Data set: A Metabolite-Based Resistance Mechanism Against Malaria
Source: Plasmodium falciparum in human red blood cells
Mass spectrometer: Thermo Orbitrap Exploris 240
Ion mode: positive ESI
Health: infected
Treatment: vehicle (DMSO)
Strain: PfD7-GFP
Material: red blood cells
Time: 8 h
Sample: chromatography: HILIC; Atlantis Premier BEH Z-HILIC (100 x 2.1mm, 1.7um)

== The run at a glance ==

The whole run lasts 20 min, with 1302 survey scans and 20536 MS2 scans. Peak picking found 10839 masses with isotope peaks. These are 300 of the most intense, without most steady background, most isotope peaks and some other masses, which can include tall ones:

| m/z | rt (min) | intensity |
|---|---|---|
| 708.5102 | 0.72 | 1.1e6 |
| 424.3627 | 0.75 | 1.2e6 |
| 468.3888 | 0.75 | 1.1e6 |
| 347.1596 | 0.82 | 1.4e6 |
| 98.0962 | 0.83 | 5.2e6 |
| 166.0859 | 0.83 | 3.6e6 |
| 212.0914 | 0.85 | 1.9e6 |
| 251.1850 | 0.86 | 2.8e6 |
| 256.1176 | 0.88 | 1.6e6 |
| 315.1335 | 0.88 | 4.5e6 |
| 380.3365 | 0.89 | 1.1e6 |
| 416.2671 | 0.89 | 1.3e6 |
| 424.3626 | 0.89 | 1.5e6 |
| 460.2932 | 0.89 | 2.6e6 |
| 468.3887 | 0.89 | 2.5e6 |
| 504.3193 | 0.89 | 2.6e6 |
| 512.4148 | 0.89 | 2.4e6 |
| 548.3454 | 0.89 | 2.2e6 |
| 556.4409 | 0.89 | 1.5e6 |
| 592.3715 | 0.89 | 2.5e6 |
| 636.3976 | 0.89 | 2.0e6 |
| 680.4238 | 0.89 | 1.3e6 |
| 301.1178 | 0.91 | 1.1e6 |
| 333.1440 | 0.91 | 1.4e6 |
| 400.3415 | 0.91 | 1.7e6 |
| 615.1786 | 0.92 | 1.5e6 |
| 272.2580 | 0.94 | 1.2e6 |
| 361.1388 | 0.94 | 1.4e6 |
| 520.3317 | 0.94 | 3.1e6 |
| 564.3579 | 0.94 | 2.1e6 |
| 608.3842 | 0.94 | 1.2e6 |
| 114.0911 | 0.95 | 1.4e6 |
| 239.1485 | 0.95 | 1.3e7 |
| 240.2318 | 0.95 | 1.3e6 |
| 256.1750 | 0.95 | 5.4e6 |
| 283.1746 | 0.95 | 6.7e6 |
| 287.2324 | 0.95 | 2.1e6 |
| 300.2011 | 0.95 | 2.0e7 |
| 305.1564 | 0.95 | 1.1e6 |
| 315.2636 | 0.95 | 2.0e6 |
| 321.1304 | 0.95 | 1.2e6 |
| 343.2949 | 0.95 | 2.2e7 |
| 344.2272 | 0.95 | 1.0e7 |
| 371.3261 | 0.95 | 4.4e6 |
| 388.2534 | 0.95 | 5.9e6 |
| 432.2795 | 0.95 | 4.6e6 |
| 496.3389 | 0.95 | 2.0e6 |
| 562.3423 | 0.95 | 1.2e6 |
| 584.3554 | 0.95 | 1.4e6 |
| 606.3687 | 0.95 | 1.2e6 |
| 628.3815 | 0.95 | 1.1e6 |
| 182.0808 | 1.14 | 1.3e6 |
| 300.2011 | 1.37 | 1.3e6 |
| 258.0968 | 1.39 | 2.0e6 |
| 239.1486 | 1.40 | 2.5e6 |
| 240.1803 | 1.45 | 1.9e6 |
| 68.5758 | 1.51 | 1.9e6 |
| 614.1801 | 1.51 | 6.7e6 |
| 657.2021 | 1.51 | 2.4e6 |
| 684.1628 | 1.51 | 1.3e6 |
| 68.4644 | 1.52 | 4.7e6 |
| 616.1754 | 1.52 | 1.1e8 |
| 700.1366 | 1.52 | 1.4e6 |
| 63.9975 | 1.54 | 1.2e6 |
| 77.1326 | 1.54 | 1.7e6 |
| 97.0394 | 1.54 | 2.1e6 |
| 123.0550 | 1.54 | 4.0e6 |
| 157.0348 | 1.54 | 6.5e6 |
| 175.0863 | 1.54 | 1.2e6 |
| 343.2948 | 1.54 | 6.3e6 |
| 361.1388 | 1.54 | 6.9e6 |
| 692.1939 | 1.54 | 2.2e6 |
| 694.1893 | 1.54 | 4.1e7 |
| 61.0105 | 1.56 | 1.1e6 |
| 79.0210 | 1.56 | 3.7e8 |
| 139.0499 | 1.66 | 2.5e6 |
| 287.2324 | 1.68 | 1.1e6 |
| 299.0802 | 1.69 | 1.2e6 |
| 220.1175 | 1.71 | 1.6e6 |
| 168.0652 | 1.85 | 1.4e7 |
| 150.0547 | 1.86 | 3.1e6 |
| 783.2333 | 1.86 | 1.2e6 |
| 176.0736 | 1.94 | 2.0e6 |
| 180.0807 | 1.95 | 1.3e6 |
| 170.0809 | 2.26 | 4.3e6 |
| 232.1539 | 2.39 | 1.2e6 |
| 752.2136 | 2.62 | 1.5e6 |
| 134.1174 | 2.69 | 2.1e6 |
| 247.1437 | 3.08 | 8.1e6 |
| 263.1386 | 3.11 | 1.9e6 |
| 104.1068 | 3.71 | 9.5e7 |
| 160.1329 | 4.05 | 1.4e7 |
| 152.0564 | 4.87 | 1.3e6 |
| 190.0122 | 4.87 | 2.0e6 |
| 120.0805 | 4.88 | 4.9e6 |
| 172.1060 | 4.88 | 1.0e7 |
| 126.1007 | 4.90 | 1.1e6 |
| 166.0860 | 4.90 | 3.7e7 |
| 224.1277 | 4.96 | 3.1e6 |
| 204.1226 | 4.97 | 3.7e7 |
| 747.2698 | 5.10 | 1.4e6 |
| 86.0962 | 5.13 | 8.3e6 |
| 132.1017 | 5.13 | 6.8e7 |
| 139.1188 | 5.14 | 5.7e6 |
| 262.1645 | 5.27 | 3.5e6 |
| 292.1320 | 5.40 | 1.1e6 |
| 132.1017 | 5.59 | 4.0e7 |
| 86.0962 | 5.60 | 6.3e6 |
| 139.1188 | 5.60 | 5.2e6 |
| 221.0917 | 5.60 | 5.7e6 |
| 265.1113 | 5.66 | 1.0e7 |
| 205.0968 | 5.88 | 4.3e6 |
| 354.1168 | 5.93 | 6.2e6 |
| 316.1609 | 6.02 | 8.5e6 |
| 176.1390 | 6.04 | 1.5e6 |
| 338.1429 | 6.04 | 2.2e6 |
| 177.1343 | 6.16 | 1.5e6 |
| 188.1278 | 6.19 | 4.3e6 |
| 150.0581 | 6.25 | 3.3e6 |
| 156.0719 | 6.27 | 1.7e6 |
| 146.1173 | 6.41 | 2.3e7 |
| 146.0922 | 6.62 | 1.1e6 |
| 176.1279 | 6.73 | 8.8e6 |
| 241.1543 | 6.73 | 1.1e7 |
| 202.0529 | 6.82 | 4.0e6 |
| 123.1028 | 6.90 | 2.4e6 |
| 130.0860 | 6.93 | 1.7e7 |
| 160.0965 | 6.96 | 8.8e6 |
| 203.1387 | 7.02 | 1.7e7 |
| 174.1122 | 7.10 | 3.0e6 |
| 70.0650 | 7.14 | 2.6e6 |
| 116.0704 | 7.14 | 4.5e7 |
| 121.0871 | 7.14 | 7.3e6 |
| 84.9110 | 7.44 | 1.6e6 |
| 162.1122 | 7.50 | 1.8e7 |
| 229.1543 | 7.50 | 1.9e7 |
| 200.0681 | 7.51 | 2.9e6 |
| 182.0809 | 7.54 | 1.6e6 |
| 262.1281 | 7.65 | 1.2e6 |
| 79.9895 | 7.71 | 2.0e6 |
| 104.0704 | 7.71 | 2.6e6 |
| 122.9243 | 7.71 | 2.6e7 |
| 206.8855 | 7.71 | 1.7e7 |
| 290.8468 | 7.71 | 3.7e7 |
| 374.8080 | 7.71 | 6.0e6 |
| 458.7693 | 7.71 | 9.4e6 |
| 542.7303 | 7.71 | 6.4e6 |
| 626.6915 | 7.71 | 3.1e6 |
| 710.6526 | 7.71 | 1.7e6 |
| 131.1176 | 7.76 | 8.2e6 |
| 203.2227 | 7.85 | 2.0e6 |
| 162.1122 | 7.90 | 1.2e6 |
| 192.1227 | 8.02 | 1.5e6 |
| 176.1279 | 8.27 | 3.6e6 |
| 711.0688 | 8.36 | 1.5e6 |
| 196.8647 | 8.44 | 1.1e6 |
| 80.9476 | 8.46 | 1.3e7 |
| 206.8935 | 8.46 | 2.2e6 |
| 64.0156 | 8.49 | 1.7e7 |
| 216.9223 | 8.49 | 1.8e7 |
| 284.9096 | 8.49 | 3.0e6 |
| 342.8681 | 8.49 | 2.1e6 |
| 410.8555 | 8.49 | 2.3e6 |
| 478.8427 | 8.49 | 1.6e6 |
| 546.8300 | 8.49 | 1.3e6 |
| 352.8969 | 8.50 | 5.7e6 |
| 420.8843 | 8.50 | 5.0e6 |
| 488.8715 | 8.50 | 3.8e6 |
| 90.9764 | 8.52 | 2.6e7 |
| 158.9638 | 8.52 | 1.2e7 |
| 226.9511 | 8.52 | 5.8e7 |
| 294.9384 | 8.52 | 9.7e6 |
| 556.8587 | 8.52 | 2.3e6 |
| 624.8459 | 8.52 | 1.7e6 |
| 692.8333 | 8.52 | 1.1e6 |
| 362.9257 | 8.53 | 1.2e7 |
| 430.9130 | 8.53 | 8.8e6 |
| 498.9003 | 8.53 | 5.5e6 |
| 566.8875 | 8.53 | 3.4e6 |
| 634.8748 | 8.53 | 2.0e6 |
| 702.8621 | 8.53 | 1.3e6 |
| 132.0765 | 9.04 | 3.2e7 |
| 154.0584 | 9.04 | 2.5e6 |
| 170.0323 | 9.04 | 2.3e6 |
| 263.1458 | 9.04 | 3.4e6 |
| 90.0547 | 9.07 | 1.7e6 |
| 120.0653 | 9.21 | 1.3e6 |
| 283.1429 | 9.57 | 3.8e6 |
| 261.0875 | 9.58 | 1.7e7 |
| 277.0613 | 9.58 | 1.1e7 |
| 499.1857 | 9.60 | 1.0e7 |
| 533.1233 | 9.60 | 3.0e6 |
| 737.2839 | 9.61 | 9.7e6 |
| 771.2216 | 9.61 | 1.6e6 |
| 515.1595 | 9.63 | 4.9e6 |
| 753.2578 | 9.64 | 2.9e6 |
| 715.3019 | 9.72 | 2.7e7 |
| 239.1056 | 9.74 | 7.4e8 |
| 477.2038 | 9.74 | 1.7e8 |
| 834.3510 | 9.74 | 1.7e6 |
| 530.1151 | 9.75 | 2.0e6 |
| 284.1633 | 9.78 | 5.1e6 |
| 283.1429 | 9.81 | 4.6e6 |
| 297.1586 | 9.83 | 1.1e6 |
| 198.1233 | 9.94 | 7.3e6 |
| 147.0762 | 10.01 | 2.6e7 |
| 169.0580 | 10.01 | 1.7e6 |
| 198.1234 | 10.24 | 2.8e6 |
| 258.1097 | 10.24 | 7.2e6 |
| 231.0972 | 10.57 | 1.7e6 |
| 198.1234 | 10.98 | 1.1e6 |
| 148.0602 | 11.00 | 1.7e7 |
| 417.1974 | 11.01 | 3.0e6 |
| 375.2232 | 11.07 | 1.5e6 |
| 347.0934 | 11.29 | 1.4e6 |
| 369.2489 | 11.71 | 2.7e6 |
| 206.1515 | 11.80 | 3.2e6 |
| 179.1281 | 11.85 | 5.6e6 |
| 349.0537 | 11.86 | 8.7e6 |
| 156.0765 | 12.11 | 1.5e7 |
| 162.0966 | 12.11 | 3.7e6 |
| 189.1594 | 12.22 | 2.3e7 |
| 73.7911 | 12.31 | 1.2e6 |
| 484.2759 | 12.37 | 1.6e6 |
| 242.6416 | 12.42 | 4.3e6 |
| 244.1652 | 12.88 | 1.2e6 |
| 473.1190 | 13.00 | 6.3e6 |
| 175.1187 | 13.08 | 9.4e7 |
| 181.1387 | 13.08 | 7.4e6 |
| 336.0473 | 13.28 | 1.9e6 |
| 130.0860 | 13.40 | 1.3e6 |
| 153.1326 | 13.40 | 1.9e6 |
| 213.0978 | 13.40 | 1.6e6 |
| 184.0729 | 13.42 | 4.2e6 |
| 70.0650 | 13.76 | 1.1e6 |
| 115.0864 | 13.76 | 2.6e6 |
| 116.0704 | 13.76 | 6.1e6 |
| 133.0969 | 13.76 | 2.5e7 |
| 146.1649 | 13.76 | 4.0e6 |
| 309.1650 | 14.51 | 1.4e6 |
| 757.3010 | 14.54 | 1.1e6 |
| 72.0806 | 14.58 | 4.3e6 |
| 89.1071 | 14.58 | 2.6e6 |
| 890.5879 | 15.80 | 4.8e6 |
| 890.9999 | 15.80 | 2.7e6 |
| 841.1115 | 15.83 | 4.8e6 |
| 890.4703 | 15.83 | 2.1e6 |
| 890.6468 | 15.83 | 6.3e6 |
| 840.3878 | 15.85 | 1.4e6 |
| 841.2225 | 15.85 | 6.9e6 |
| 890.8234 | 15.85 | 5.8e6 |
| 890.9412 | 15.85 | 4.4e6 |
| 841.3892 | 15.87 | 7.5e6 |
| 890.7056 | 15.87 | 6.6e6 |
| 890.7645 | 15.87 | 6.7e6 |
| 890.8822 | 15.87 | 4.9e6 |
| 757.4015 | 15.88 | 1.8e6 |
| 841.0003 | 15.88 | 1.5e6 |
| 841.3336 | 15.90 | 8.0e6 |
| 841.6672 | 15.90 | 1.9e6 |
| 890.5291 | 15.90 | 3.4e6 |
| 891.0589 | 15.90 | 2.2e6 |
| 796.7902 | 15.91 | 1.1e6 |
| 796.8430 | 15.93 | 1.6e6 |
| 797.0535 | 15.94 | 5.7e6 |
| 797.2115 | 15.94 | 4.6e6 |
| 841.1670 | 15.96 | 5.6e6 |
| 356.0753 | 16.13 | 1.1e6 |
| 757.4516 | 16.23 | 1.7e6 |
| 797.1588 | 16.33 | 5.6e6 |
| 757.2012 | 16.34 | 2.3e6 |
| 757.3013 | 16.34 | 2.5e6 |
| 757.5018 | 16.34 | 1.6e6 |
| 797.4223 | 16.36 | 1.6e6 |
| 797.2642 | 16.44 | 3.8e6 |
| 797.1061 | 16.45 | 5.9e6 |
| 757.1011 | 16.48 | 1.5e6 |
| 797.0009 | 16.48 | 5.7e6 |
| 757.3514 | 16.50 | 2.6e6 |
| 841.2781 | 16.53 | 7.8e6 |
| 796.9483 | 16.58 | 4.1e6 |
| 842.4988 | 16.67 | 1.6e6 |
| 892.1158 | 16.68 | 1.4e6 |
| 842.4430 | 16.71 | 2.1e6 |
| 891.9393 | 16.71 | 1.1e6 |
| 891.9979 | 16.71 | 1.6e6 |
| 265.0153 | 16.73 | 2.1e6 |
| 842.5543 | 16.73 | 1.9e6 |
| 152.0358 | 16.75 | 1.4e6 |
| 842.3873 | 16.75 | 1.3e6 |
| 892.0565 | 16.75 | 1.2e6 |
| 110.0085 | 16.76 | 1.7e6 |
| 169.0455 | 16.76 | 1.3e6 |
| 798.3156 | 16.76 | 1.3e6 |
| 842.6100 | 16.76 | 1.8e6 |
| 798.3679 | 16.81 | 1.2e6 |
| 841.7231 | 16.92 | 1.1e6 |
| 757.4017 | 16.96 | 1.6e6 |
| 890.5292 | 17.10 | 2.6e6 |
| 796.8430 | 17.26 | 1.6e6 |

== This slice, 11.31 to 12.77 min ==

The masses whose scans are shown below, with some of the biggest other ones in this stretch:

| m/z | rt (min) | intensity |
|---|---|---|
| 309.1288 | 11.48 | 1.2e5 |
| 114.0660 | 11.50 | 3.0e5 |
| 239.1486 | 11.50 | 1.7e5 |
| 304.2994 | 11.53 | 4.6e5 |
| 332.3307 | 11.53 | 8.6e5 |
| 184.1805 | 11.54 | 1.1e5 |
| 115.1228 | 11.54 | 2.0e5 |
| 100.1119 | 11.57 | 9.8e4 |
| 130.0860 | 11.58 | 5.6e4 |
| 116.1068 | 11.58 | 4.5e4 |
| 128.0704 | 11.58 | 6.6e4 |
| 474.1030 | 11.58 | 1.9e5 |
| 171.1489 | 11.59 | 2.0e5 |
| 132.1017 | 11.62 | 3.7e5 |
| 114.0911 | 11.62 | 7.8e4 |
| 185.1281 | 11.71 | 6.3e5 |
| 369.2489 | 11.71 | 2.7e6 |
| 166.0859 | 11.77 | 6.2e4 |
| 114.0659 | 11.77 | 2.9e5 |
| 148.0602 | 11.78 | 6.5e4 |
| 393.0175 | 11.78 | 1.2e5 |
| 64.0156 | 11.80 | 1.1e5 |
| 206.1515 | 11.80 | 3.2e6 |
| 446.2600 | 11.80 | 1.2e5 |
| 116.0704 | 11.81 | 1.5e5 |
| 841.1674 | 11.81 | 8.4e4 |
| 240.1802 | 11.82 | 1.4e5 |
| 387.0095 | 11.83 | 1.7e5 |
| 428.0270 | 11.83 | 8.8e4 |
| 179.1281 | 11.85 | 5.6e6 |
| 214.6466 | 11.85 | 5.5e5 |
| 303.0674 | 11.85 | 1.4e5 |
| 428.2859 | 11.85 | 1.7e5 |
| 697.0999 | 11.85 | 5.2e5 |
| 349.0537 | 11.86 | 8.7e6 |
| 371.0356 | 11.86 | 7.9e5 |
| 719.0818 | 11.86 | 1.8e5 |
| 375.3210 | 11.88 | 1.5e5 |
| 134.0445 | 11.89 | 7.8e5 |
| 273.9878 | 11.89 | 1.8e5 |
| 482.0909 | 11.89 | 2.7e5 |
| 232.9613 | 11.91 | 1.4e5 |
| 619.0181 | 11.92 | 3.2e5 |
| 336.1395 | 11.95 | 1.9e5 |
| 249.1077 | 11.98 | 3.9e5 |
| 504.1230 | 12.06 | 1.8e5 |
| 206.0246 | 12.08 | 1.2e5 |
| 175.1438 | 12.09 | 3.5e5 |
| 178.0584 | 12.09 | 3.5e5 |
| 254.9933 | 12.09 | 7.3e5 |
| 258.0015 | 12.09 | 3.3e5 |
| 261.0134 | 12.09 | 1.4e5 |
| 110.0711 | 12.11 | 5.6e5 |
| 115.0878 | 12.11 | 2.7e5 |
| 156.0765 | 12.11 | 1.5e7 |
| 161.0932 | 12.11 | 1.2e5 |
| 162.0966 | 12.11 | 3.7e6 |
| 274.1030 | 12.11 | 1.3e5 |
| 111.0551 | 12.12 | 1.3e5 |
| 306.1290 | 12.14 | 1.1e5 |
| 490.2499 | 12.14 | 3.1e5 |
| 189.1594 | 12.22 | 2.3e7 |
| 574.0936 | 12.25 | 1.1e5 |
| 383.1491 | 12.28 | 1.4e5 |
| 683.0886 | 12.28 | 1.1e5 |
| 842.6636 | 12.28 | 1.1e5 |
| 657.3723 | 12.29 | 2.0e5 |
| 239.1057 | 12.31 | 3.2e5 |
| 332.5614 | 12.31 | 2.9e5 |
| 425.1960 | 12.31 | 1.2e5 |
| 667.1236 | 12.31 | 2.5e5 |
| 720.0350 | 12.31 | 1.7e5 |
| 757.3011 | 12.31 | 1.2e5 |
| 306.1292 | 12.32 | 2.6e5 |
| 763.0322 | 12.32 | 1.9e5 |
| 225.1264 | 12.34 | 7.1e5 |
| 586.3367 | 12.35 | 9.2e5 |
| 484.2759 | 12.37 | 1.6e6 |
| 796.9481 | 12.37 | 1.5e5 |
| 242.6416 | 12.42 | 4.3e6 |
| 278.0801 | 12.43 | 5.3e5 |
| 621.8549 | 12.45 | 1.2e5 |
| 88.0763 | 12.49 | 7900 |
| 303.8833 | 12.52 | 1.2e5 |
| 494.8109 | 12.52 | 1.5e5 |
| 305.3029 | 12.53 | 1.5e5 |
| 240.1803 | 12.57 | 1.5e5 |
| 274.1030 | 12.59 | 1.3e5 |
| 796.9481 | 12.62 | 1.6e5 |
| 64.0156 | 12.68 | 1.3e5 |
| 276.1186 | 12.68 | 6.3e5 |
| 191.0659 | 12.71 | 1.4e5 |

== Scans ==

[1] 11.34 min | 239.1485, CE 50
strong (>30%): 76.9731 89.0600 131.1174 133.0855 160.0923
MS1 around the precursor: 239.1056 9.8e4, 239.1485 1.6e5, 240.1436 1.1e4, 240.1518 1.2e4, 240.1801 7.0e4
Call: Peaks explained: 133.0855 C6H13O3+, 89.0600 C4H9O2+. Tentatively pentaethylene glycol, OCCOCCOCCOCCOCCO (C10H22O6, [M+H]+).

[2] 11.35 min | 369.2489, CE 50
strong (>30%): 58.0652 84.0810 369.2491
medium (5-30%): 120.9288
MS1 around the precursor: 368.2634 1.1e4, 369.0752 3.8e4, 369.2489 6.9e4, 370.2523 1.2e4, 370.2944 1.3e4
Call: Best ion formula, uncertain: C18H33N4O4+. A better scan would help confirm this. Estimated probability 0.76.

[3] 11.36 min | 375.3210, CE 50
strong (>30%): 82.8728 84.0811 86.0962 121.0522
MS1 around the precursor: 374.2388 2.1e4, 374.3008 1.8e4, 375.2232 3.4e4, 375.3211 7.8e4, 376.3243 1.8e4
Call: Best ion formula, uncertain: C20H43N2O4+. A better scan would help confirm this. Estimated probability 0.87.

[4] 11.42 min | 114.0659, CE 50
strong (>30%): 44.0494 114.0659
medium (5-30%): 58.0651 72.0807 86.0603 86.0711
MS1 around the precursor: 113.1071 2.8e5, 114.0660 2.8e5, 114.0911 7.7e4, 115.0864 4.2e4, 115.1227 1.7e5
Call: Fragments: 86.0711 C3H8N3+, 58.0651 C3H8N+, 44.0494 C2H6N+. [M+H]+ of C4H7N3O, probably Creatinine, CN1CC(=O)NC1=N. Estimated probability 0.87. Likely class: Carboxylic acids and derivatives.
Candidates for C4H7N3O [M+H]+, with the chance of each:
Creatinine, CN1CC(=O)NC1=N: 0.87
none of these: 0.13

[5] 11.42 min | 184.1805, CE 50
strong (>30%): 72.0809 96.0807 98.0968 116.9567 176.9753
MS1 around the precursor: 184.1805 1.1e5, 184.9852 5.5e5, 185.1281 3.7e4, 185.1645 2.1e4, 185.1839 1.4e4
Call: Assigned ions: 96.0807 C6H10N+, 72.0809 C4H10N+. C10H22N3+; most likely C10H21N3 as [M+H]+. No structure assigned. Estimated probability 0.71.

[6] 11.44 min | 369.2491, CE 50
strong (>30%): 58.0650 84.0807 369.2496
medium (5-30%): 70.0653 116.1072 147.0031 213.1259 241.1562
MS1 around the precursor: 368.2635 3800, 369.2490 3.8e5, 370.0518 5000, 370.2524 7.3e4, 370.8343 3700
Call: Peaks explained: 84.0807 C5H10N+, 58.0650 C3H8N+. Best ion formula, uncertain: C18H33N4O4+. Estimated probability 0.77.

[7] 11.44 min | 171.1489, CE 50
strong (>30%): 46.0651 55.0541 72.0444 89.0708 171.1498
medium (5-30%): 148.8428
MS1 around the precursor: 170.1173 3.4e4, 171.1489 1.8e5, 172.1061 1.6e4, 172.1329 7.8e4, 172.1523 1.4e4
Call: Assigned product ions: 72.0444 C3H6NO+, 46.0651 C2H8N+. Best structure, with high confidence: 3-Cyclohexyl-1,1-dimethylurea, CN(C)C(=O)NC1CCCCC1 (C9H18N2O, [M+H]+). Estimated probability 0.91. Likely class: Organic carbonic acids and derivatives.
Candidates for C9H18N2O [M+H]+, with the chance of each:
3-Cyclohexyl-1,1-dimethylurea, CN(C)C(=O)NC1CCCCC1: 0.91
none of these: 0.09

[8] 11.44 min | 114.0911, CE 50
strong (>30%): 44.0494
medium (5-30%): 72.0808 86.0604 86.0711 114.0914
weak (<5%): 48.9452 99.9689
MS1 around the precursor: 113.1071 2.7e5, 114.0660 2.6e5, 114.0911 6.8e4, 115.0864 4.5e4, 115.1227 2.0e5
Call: Assigned product ions: 86.0604 C4H8NO+, 72.0808 C4H10N+, 44.0494 C2H6N+. Composition C6H12NO+; not identified further. Estimated probability 0.97.

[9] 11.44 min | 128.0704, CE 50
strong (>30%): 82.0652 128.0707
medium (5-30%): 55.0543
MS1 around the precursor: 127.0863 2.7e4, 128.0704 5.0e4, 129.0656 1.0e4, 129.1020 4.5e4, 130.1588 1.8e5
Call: Fragments: 82.0652 C5H8N+, 55.0543 C4H7+. Composition C6H10NO2+; not identified further. Estimated probability 1.00.
Candidates, with the chance of each:
O=C(O)C1=NCCCC1 as [M+H]+: 0.31
Isoguvacine, O=C(O)C1=CCNCC1 as [M+H]+: 0.07
O=C(O)C1CCC(O)CN1 as [M+H-H2O]+: 0.04
4-Methylene-proline, C=C1CNC(C(=O)O)C1 as [M+H]+: 0.04
none of these: 0.54

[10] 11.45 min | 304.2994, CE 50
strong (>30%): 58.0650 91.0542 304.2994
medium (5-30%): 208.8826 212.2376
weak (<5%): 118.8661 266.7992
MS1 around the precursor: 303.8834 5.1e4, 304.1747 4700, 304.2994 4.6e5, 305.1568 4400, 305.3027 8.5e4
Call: Composition C21H38N+; not identified further. Estimated probability 1.00.

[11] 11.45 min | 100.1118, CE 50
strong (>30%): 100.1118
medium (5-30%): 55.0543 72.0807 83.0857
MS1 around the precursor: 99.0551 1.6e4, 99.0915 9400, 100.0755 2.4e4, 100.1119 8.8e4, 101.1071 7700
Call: Peaks explained: 83.0857 C6H11+, 72.0807 C4H10N+, 55.0543 C4H7+. C6H14N+; most likely C6H13N as [M+H]+. No structure assigned. Estimated probability 0.88. Likely class: Organonitrogen compounds.
Candidates for C6H13N [M+H]+, with the chance of each:
Cyclohexylamine, NC1CCCCC1: 0.12
2,2,3,3-tetramethylaziridine, CC1(C)NC1(C)C: 0.04
none of these: 0.84

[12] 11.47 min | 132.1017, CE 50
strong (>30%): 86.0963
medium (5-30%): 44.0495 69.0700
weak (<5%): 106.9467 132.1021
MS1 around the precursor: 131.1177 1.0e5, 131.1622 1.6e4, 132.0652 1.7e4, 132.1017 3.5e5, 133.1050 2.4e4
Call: Assigned product ions: 86.0963 C5H12N+, 69.0700 C5H9+, 44.0495 C2H6N+. [M+H]+ of C6H13NO2; probably Leucine, CC(C)CC(N)C(=O)O or a near isomer. Estimated probability 0.82. Likely class: Carboxylic acids and derivatives.

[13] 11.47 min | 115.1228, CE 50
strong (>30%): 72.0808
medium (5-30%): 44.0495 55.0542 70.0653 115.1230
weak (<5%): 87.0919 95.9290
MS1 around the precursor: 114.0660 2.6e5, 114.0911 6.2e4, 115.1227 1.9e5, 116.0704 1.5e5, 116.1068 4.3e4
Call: Fragments: 72.0808 C4H10N+, 70.0653 C4H8N+, 55.0542 C4H7+, 44.0495 C2H6N+. C6H15N2+; most likely C6H14N2 as [M+H]+. No structure assigned. Estimated probability 0.74.
Candidates for C6H14N2 [M+H]+, with the chance of each:
2,4,5-trimethylimidazolidine, CC1NC(C)C(C)N1: 0.05
2-methyl-1,3-diazepane, CC1NCCCCN1: 0.04
N'-ethenylbutane-1,4-diamine, C=CNCCCCN: 0.04
2-(aziridin-1-yl)-2-methylpropan-1-amine, CC(C)(CN)N1CC1: 0.03
none of these: 0.84

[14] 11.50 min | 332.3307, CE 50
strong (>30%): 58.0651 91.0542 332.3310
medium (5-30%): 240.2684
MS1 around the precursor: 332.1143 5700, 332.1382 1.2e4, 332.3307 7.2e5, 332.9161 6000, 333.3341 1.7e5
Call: Assigned ions: 240.2684 C16H34N+, 91.0542 C7H7+, 58.0651 C3H8N+. Composition C23H42N+; not identified further. Estimated probability 1.00.

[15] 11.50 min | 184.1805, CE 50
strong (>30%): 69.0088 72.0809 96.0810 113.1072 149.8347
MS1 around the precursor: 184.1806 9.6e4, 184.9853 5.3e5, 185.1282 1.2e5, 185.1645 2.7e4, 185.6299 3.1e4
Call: Fragments: 113.1072 C6H13N2+, 96.0810 C6H10N+, 72.0809 C4H10N+. Composition C10H22N3+; not identified further. Estimated probability 0.97.
Candidates for C10H21N3 [M+H]+, with the chance of each:
N'-(3,4,5,6-tetrahydro-2H-azepin-7-yl)butane-1,4-diamine, NCCCCNC1=NCCCCC1: 0.12
N'-(3-aminobutan-2-yl)-2-ethylbut-2-enimidamide, CC=C(CC)C(N)=NC(C)C(C)N: 0.03
none of these: 0.85

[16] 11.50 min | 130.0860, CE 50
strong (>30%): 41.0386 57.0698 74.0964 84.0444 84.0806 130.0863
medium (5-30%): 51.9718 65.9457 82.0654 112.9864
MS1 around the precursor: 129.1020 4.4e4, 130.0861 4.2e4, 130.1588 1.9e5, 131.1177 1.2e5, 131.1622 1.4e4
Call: Fragment formulas: 84.0806 C5H10N+, 74.0964 C4H12N+, 57.0698 C4H9+. C6H12NO2+; most likely C6H11NO2 as [M+H]+. No structure assigned. Estimated probability 0.94.
Candidates for C6H11NO2 [M+H]+, with the chance of each:
Pipecolic acid, O=C(O)C1CCCCN1: 0.21
2-imino-4-methylpentanoic acid, CC(C)CC(=N)C(=O)O: 0.03
none of these: 0.76

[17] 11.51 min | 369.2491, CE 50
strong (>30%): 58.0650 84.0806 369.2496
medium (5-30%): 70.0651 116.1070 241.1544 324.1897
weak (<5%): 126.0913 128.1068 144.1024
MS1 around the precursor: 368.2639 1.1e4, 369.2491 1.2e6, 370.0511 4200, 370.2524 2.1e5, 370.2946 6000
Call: Peaks explained: 241.1544 C12H21N2O3+, 128.1068 C7H14NO+, 116.1070 C6H14NO+, 84.0806 C5H10N+, 70.0651 C4H8N+, 58.0650 C3H8N+. Best ion formula, uncertain: C18H33N4O4+. Estimated probability 0.77.

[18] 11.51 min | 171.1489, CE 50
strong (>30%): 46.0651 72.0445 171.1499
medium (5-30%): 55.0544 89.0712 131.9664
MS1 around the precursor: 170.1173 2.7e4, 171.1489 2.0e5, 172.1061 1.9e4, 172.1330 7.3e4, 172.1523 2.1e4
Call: Fragments: 89.0712 C3H9N2O+, 72.0445 C3H6NO+, 46.0651 C2H8N+. C9H19N2O+; most likely C9H18N2O as [M+H]+. No structure assigned. Estimated probability 0.99. Likely class: Organic carbonic acids and derivatives.
Candidates for C9H18N2O [M+H]+, with the chance of each:
3-Cyclohexyl-1,1-dimethylurea, CN(C)C(=O)NC1CCCCC1: 0.31
none of these: 0.69

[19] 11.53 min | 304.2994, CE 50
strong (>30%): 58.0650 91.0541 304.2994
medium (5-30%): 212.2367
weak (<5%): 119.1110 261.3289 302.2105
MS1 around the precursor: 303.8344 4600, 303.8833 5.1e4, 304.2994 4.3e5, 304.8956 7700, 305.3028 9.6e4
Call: Peaks explained: 212.2367 C14H30N+, 91.0541 C7H7+, 58.0650 C3H8N+. Composition C21H38N+; not identified further. Estimated probability 1.00. Likely class: Benzene and substituted derivatives.

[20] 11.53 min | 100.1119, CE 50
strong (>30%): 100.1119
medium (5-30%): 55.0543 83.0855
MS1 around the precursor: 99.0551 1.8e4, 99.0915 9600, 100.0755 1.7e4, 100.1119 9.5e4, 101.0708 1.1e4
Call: Fragment formulas: 83.0855 C6H11+, 55.0543 C4H7+. Composition C6H14N+; not identified further. Estimated probability 1.00.

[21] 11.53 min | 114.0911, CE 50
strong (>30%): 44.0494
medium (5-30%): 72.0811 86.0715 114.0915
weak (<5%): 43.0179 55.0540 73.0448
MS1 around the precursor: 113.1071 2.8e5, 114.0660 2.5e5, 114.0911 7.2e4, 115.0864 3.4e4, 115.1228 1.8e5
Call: Peaks explained: 72.0811 C4H10N+, 55.0540 C4H7+, 44.0494 C2H6N+, 43.0179 C2H3O+. Composition C6H12NO+; not identified further. Estimated probability 0.97.

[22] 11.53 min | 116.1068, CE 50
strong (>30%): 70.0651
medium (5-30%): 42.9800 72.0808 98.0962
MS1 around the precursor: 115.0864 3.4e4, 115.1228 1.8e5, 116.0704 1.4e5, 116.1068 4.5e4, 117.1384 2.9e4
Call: Assigned ions: 98.0962 C6H12N+, 72.0808 C4H10N+, 70.0651 C4H8N+. Composition C6H14NO+; not identified further. Estimated probability 1.00.

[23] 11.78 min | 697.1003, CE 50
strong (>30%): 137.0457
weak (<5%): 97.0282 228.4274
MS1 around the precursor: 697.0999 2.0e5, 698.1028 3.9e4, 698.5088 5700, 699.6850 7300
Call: Composition C20H27N8O16P2+; not identified further. A better scan would help confirm this. Estimated probability 0.97.

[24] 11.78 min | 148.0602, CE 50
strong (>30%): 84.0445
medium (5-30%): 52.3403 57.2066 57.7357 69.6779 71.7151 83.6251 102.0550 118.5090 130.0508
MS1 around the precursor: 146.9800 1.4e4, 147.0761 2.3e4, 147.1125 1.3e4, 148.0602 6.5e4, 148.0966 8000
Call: Assigned ions: 102.0550 C4H8NO2+, 84.0445 C4H6NO+. Best structure, with high confidence: glutamic acid, NC(CCC(=O)O)C(=O)O (C5H9NO4, [M+H]+). Estimated probability 0.94. Likely class: Carboxylic acids and derivatives.
Candidates for C5H9NO4 [M+H]+, with the chance of each:
glutamic acid, NC(CCC(=O)O)C(=O)O: 0.94
none of these: 0.06

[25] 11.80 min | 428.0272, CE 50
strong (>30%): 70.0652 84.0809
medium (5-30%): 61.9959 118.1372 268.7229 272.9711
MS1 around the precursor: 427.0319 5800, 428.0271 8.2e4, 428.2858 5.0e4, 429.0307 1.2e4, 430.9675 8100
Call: Likely inorganic or metal-containing ion. A better scan would help confirm this. Estimated probability 0.78.

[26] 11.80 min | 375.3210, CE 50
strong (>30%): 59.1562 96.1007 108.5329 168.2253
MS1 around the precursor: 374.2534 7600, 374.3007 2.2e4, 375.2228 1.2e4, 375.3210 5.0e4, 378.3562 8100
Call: Best ion formula, uncertain: C20H43N2O4+. A better scan would help confirm this. Much of the strong signal is not assigned to this ion.

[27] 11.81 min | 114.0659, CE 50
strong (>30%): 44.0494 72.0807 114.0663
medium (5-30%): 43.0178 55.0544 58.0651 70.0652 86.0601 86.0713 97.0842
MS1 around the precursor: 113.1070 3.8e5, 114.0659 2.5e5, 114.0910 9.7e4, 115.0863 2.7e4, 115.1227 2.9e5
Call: Fragments: 58.0651 C3H8N+, 44.0494 C2H6N+, 43.0178 C2H3O+. [M+H]+ of C4H7N3O, probably Creatinine, CN1CC(=O)NC1=N. Estimated probability 0.86. Likely class: Carboxylic acids and derivatives.
Candidates for C4H7N3O [M+H]+, with the chance of each:
Creatinine, CN1CC(=O)NC1=N: 0.86
none of these: 0.14

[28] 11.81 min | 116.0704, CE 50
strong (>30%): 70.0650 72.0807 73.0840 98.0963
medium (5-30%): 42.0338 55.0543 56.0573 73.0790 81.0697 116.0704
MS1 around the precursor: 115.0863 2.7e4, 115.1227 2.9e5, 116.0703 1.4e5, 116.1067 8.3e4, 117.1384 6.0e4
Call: Fragments: 72.0807 C4H10N+, 70.0650 C4H8N+, 42.0338 C2H4N+. C5H10NO2+; most likely C5H9NO2 as [M+H]+. No structure assigned. Estimated probability 0.79.

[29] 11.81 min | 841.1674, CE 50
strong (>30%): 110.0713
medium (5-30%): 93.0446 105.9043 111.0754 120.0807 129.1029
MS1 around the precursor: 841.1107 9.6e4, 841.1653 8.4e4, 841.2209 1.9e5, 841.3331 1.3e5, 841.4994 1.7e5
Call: Fragments with one fitting formula: 120.0807 C8H10N+, 110.0713 C5H8N3+, 93.0446 C5H5N2+. Commonly read as 120.0807 (phenylalanine immonium), 110.0713 (histidine immonium), though other structures fit. The spectrum may be mixed.

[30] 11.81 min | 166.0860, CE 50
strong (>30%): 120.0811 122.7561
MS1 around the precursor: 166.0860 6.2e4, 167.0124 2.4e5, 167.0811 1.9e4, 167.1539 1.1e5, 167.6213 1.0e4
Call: C9H12NO2+; most likely C9H11NO2 as [M+H]+. No structure assigned. A better scan would help confirm this. Estimated probability 0.78.
Candidates for C9H11NO2 [M+H]+, with the chance of each:
Phenylalanine, NC(Cc1ccccc1)C(=O)O: 0.13
none of these: 0.87

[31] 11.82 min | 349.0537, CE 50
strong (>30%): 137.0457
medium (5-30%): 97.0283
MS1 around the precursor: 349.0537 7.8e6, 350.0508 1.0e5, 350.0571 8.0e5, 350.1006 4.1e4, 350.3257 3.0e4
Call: Assigned product ions: 137.0457 C5H5N4O+, 97.0283 C5H5O2+. Inosine-5'-monophosphate, C10H13N4O8P, [M+H]+, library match (level 2). SMILES O=P(O)(O)OCC1OC(n2cnc3c(O)ncnc32)C(O)C1O

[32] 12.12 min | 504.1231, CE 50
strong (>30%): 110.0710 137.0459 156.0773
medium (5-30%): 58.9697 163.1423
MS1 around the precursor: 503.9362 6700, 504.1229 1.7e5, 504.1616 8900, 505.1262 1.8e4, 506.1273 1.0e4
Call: Fragment formulas: 110.0710 C5H8N3+, 58.9697 HFK+. C24H21F2KN5O3+ fits the precursor's mass; [M+K]+ of C24H21F2N5O3. Structure not assigned.

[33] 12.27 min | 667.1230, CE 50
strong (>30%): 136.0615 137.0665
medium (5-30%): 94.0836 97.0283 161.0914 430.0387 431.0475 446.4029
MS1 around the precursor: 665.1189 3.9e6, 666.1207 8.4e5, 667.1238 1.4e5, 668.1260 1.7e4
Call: Fragments with one fitting formula: 136.0615 C5H6N5+, 97.0283 C5H5O2+. Commonly read as 136.0615 (protonated adenine), though other structures fit.

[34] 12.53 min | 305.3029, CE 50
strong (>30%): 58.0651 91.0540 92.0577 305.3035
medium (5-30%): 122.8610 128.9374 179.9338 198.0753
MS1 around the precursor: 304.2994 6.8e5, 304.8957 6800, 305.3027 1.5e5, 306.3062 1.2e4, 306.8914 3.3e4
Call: Benzododecinium, CCCCCCCCCCCC[N+](C)(C)Cc1ccccc1 or a close isomer (C21H38N, [M]+). Estimated probability 0.90. Likely class: Benzene and substituted derivatives. What was isolated is the M+1 isotope of that ion.

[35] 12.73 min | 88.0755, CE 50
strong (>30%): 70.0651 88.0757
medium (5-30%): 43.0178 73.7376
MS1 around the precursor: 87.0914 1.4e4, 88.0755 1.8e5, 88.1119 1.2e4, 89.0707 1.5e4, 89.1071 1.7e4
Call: Assigned ions: 70.0651 C4H8N+, 43.0178 C2H3O+. C4H10NO+; most likely C4H9NO as [M+H]+. No structure assigned. Estimated probability 0.88.
Candidates for C4H9NO [M+H]+, with the chance of each:
Dimethylacetamide, CC(=O)N(C)C: 0.12
3-aminobutan-2-one, CC(=O)C(C)N: 0.07
pyrrolidin-3-ol, OC1CCNC1: 0.04
2-(1-Aziridinyl)ethanol, OCCN1CC1: 0.03
none of these: 0.74

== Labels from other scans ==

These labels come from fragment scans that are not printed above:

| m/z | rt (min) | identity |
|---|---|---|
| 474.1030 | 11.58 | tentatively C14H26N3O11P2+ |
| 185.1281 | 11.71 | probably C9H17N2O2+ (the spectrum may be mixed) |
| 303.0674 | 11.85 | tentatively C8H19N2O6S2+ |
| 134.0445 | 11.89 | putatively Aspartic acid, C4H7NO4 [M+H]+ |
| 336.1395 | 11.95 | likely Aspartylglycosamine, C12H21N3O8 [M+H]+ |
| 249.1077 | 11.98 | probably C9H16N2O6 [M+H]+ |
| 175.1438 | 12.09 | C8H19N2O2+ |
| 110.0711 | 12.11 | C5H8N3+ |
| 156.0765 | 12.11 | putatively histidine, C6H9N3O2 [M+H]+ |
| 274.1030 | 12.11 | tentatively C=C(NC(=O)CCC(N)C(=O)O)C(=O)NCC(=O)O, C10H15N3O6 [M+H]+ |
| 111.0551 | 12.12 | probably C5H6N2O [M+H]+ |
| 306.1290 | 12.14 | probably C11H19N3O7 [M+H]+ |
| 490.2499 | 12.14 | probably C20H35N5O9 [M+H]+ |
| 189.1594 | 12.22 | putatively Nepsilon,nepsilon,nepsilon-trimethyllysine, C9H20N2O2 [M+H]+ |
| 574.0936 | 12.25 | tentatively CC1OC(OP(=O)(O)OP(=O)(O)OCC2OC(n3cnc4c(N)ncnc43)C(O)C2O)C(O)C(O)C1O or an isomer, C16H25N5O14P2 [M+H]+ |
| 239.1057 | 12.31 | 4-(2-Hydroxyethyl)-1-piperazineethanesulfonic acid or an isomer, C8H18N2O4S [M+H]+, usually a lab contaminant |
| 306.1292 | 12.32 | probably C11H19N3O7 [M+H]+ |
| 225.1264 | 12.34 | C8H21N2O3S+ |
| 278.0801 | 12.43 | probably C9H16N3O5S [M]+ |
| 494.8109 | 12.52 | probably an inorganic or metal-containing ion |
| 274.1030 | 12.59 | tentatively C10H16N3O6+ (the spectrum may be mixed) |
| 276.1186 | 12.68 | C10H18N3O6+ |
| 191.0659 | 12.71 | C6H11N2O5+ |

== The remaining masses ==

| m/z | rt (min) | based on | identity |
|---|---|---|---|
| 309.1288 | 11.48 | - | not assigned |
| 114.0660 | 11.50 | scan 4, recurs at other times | likely Creatinine, C4H7N3O [M+H]+ (perhaps background, or a peak's tail) |
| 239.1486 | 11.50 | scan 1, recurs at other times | tentatively pentaethylene glycol, C10H22O6 [M+H]+, usually a lab contaminant (perhaps background, or a peak's tail) |
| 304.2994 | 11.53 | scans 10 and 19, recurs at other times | C21H38N+ (perhaps background, or a peak's tail) |
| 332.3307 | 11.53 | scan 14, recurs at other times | C23H42N+ (perhaps background, or a peak's tail) |
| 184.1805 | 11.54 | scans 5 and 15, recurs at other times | probably C10H21N3 [M+H]+ (perhaps background, or a peak's tail) |
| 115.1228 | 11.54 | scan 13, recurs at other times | probably C6H14N2 [M+H]+ (perhaps background, or a peak's tail) |
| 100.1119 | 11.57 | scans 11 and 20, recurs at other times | probably C6H13N [M+H]+ (perhaps background, or a peak's tail) |
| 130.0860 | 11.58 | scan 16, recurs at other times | probably C6H11NO2 [M+H]+ (perhaps background, or a peak's tail) |
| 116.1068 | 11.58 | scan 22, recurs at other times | C6H14NO+ (perhaps background, or a peak's tail) |
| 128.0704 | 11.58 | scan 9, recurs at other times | C6H10NO2+ (perhaps background, or a peak's tail) |
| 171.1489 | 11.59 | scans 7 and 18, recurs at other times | 3-Cyclohexyl-1,1-dimethylurea, C9H18N2O [M+H]+ (perhaps background, or a peak's tail) |
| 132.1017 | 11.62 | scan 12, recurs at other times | likely Leucine or an isomer, C6H13NO2 [M+H]+ (perhaps background, or a peak's tail) |
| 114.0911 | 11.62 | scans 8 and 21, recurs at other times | C6H12NO+ (perhaps background, or a peak's tail) |
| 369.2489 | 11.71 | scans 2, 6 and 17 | tentatively C18H33N4O4+ |
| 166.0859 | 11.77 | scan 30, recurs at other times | probably C9H11NO2 [M+H]+ (perhaps background, or a peak's tail) |
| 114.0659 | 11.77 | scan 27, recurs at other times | likely Creatinine, C4H7N3O [M+H]+ (perhaps background, or a peak's tail) |
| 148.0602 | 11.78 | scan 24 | glutamic acid, C5H9NO4 [M+H]+ |
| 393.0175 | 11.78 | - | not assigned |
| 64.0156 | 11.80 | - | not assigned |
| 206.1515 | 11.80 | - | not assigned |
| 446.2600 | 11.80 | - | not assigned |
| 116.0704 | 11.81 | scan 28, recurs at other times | probably C5H9NO2 [M+H]+ (perhaps background, or a peak's tail) |
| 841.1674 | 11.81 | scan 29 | not assigned |
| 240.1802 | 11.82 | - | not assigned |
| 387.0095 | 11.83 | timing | probably [M+K]+ of the molecule that gives 349.0537 (putatively Inosine-5'-monophosphate) |
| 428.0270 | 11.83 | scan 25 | probably an inorganic or metal-containing ion |
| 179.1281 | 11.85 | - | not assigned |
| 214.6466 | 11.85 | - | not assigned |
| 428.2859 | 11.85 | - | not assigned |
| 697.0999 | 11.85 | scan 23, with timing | probably [2M+H]+ of the molecule that gives 349.0537 (putatively Inosine-5'-monophosphate) |
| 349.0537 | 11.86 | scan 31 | putatively Inosine-5'-monophosphate, C10H13N4O8P [M+H]+ |
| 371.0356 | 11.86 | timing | probably [M+Na]+ of the molecule that gives 349.0537 (putatively Inosine-5'-monophosphate) |
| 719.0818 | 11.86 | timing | probably [2M+Na]+ of the molecule that gives 349.0537 (putatively Inosine-5'-monophosphate) |
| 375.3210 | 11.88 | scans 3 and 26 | tentatively C20H43N2O4+ |
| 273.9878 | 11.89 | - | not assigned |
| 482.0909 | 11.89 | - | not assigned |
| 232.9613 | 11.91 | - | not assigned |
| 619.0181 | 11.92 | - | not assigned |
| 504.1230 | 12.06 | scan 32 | probably C24H21F2N5O3 [M+K]+ |
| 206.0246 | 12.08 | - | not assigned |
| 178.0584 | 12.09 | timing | probably [M+Na]+ of the molecule that gives 156.0765 (putatively histidine) |
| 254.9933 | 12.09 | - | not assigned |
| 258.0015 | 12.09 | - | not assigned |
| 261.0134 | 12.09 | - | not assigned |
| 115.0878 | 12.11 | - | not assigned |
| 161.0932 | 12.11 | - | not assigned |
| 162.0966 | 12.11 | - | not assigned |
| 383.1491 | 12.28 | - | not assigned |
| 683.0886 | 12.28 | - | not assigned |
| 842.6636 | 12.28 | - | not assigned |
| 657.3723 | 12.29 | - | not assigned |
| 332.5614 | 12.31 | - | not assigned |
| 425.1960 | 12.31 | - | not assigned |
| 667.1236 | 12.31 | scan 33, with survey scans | probably an isotope peak of 664.1154 |
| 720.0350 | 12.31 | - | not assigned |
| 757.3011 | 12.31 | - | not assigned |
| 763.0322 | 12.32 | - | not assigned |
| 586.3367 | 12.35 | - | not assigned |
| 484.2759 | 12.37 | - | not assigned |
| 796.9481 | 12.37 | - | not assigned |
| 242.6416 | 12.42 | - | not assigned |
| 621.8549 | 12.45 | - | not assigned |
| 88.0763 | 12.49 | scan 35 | probably C4H9NO [M+H]+ |
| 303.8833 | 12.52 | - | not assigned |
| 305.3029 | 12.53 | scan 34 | perhaps an isotope peak of C21H38N+ |
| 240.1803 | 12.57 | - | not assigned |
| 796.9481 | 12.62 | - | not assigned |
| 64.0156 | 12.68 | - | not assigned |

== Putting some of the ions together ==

- At 11.86 min, 5 masses probably come from one molecule, putatively Inosine-5'-monophosphate (C10H13N4O8P): 349.0537 [M+H]+, 371.0356 [M+Na]+, 387.0095 [M+K]+, 697.0999 [2M+H]+ and 719.0818 [2M+Na]+.
- At 12.11 min, 2 masses probably come from one molecule, putatively histidine (C6H9N3O2): 156.0765 [M+H]+ and 178.0584 [M+Na]+.